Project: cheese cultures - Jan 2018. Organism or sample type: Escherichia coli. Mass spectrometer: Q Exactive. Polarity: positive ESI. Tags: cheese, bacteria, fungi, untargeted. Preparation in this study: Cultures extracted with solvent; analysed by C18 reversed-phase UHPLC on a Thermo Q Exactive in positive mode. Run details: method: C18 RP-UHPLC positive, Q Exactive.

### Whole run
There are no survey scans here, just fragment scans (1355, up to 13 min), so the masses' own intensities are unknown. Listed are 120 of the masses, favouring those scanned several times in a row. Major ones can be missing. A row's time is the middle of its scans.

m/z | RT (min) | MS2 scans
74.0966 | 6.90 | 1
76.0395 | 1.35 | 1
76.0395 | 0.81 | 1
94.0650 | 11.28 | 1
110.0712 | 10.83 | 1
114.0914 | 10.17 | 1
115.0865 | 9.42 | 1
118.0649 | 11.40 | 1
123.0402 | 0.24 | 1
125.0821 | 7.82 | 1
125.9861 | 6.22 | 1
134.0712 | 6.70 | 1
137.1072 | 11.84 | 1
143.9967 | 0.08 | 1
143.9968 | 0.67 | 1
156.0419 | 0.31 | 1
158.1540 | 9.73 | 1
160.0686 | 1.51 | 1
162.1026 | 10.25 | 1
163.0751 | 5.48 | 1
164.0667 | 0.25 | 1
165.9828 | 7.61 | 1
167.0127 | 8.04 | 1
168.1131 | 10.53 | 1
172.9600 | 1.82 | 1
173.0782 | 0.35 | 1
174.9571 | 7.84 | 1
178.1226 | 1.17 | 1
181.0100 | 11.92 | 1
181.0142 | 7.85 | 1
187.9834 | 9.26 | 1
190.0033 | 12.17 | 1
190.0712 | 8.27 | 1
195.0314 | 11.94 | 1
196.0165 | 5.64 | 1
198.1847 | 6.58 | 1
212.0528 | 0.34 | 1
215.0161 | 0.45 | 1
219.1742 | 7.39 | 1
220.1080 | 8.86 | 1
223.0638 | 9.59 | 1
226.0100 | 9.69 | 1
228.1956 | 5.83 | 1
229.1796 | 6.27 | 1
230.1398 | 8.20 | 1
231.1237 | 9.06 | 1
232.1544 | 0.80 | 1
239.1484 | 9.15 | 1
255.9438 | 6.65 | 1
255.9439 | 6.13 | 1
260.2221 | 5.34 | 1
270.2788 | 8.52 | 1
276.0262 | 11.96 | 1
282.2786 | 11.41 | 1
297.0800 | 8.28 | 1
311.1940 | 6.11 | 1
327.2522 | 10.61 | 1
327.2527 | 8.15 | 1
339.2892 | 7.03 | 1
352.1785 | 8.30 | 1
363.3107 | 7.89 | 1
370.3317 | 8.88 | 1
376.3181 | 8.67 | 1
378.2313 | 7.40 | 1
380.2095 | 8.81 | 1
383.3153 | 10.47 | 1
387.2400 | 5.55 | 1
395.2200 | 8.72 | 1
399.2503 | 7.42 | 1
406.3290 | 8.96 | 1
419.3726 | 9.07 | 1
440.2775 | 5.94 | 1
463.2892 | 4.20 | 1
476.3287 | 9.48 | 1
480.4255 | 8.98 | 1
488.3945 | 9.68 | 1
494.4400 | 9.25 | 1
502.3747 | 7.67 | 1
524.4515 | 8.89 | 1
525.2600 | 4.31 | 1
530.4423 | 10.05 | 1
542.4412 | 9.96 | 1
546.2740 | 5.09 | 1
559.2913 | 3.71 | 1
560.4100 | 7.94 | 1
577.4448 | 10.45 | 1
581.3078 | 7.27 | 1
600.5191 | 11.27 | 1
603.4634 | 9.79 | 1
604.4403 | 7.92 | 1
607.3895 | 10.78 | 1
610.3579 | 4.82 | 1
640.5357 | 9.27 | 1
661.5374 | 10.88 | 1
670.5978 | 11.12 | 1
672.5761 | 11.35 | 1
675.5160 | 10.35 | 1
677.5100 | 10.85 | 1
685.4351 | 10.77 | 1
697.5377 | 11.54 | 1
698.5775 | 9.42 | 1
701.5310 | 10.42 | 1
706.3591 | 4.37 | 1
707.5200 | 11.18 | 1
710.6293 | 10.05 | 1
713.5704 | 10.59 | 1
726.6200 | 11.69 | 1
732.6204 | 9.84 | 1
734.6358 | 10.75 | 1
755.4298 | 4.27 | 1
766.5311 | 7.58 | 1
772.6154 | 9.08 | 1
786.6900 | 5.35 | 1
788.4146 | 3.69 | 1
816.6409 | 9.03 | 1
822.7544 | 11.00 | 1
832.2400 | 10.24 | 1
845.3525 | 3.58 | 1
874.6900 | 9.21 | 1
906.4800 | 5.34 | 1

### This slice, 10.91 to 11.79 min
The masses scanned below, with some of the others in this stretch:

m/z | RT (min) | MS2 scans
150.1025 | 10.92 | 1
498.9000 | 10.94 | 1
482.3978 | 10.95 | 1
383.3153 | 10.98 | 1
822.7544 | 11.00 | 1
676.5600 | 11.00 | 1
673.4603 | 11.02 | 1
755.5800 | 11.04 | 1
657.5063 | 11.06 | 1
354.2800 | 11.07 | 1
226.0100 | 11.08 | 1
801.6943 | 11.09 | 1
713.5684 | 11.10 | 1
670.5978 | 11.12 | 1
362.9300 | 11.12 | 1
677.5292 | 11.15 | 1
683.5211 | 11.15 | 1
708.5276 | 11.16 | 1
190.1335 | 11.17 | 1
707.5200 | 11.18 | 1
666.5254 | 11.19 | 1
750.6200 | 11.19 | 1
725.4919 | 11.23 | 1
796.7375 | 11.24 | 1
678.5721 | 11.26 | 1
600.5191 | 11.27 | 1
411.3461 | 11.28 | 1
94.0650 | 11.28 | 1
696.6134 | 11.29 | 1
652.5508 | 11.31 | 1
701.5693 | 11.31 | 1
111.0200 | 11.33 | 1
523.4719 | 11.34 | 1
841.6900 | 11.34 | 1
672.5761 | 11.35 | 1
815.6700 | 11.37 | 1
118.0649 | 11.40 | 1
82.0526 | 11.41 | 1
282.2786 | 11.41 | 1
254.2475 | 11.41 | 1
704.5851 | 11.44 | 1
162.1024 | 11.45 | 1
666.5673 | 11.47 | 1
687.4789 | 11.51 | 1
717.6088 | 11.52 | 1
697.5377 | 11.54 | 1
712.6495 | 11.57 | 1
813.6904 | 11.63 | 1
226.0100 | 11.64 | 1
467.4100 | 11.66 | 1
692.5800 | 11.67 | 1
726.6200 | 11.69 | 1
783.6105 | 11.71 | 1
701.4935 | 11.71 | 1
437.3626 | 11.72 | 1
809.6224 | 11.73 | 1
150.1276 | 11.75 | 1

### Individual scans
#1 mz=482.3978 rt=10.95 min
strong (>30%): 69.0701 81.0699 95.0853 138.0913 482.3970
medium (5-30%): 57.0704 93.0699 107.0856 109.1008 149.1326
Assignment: Fragments with one fitting formula: 138.0913 C8H12NO+, 109.1008 C8H13+, 95.0853 C7H11+, 81.0699 C6H9+, 69.0701 C5H9+. Tentative formulas, best first: C32H52NO2+, score 0.87.

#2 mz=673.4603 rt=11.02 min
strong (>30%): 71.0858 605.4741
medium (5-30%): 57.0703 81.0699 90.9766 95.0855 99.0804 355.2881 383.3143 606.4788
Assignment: Fragments with one fitting formula: 99.0804 C6H11O+, 95.0855 C7H11+, 81.0699 C6H9+, 71.0858 C5H11+, 57.0703 C4H9+.

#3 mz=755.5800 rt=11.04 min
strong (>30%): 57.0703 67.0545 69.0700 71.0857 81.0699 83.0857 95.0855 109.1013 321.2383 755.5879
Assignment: Fragments with one fitting formula: 95.0855 C7H11+, 83.0857 C6H11+, 81.0699 C6H9+, 71.0857 C5H11+, 57.0703 C4H9+. Tentative formulas, best first: C42H79N2O9+, score 0.11.

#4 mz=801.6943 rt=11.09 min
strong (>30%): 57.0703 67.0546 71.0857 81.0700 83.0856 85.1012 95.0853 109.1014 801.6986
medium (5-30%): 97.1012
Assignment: Best ion formula, uncertain: C49H94NaO6+.

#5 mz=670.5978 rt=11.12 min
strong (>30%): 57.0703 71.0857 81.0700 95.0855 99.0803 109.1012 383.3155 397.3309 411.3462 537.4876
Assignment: triacylglycerol; TG 37:0; C40H76O6; [M+NH4]+.

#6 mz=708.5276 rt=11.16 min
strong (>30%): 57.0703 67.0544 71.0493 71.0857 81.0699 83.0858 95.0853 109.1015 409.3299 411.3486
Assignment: Fragments with one fitting formula: 95.0853 C7H11+, 81.0699 C6H9+, 71.0493 C4H7O+, 67.0544 C5H7+, 57.0703 C4H9+.

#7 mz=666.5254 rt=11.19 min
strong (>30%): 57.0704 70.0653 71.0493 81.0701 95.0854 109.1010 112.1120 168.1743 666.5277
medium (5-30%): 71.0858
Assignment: Fragments with one fitting formula: 168.1743 C11H22N+, 95.0854 C7H11+, 81.0701 C6H9+, 71.0493 C4H7O+, 70.0653 C4H8N+. Possible markers: 70.0653 (proline immonium). Tentative formulas, best first: C34H72N3O9+, score 0.25.

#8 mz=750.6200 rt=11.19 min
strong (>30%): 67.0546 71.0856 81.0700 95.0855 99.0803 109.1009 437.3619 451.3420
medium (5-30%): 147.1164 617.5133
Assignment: Fragments with one fitting formula: 109.1009 C8H13+, 99.0803 C6H11O+, 95.0855 C7H11+, 81.0700 C6H9+, 71.0856 C5H11+. Tentative formulas, best first: C45H84NO7+, score 0.31.

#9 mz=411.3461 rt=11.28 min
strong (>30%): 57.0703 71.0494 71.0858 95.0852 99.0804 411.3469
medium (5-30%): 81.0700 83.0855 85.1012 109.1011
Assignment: Composition C25H47O4+; not identified further. (p = 1.00)

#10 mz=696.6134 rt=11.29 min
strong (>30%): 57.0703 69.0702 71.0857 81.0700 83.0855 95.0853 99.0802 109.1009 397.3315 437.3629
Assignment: [M+NH4]+ of TG 39:1, C42H78O6 (rule-based lipid annotation).

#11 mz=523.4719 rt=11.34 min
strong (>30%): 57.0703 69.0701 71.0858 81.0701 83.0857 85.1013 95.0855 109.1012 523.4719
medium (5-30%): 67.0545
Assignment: Composition C33H63O4+; not identified further. (p = 1.00) Likely class: Glycerolipids.

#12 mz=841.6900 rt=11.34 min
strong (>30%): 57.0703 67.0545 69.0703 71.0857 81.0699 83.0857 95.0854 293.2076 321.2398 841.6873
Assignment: Fragments with one fitting formula: 95.0854 C7H11+, 83.0857 C6H11+, 81.0699 C6H9+, 71.0857 C5H11+, 57.0703 C4H9+.

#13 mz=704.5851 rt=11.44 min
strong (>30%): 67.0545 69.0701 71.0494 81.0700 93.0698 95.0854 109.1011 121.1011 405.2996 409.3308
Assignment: Likely formula C43H74O6 ([M+NH4]+, ion C43H78NO6+). (p = 0.98)

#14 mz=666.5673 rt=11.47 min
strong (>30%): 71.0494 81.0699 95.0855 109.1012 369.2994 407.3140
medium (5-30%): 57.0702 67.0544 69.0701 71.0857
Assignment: Likely formula C40H72O6 ([M+NH4]+, ion C40H76NO6+). (p = 0.99)

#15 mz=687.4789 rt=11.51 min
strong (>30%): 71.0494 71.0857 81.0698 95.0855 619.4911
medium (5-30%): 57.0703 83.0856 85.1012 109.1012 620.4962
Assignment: Fragments with one fitting formula: 95.0855 C7H11+, 81.0698 C6H9+, 71.0857 C5H11+, 71.0494 C4H7O+, 57.0703 C4H9+. Tentative formulas, best first: C39H68NaO8+, score 0.20.

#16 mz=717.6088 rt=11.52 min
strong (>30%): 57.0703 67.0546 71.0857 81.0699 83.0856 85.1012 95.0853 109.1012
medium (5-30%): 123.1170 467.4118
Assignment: Fragments with one fitting formula: 95.0853 C7H11+, 85.1012 C6H13+, 81.0699 C6H9+, 71.0857 C5H11+, 57.0703 C4H9+.

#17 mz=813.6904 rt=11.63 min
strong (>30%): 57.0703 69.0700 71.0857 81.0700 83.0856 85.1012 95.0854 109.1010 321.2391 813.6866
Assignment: Best ion formula, uncertain: C50H94NaO6+. (p = 0.59)

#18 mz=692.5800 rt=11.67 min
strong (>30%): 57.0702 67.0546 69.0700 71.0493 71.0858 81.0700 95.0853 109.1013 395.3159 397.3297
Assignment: Level 3: TG 39:3 | C42H74O6 | [M+NH4]+.

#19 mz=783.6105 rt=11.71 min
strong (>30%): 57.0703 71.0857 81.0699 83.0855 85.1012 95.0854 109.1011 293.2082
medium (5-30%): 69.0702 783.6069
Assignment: Fragments with one fitting formula: 109.1011 C8H13+, 95.0854 C7H11+, 81.0699 C6H9+, 71.0857 C5H11+, 57.0703 C4H9+.

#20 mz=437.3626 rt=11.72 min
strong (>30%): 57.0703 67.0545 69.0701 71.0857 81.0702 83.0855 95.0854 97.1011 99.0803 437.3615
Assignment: Composition C27H49O4+; not identified further. (p = 0.99)

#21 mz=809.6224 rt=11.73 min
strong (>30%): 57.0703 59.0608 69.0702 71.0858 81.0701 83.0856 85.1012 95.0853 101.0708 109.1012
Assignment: Fragments with one fitting formula: 101.0708 C4H9N2O+, 95.0853 C7H11+, 81.0701 C6H9+, 71.0858 C5H11+, 57.0703 C4H9+.

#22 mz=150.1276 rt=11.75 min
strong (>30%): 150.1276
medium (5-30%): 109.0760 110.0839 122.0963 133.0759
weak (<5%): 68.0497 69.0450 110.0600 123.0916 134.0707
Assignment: Losses from the precursor: C2H4 to 122.0963. Composition C10H16N+; not identified further.

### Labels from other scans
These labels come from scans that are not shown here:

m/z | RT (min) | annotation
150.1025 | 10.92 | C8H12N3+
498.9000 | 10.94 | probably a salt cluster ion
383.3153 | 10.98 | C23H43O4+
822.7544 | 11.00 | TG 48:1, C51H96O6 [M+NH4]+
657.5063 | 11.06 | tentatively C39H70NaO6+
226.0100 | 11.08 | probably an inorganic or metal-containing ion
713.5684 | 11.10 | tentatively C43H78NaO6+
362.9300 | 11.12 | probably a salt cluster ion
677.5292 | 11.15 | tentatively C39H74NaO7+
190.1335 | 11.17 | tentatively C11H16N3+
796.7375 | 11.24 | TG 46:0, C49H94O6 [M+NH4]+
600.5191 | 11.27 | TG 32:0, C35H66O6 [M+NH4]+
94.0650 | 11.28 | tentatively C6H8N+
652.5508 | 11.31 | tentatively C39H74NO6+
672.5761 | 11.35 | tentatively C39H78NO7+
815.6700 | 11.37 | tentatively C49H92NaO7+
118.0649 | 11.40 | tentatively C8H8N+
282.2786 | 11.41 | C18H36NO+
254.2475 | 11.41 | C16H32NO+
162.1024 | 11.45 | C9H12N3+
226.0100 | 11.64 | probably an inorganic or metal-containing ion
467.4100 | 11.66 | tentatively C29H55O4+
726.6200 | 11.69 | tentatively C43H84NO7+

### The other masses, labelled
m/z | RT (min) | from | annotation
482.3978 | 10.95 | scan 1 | not assigned
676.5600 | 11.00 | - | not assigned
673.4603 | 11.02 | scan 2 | not assigned
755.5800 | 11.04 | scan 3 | not assigned
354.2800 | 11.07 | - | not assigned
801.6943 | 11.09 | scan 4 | tentatively C49H94NaO6+
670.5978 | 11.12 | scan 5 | TG 37:0, C40H76O6 [M+NH4]+
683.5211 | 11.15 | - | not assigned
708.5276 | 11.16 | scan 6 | not assigned
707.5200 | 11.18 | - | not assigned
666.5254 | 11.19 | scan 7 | not assigned
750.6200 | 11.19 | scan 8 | not assigned
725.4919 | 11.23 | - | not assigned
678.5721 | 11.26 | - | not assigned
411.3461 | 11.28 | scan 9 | C25H47O4+
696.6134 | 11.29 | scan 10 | TG 39:1, C42H78O6 [M+NH4]+
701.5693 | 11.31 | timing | probably [M+Na]+ of the molecule that gives 696.6134 (TG 39:1)
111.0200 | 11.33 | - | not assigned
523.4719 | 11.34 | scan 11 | C33H63O4+
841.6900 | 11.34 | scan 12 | not assigned
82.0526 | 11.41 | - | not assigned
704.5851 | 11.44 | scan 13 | probably C43H74O6 [M+NH4]+
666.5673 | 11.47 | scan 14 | probably C40H72O6 [M+NH4]+
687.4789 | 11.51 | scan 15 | not assigned
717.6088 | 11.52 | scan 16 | not assigned
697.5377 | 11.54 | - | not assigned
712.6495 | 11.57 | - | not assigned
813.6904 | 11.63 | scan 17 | tentatively C50H94NaO6+
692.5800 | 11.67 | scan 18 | TG 39:3, C42H74O6 [M+NH4]+
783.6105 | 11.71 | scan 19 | not assigned
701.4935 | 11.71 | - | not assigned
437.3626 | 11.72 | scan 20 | C27H49O4+
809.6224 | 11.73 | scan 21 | not assigned
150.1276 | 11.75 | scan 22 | probably C10H16N+

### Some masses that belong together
- At 11.29 min, 2 masses probably come from one molecule, TG 39:1 (C42H78O6): 696.6134 [M+NH4]+ and 701.5693 [M+Na]+.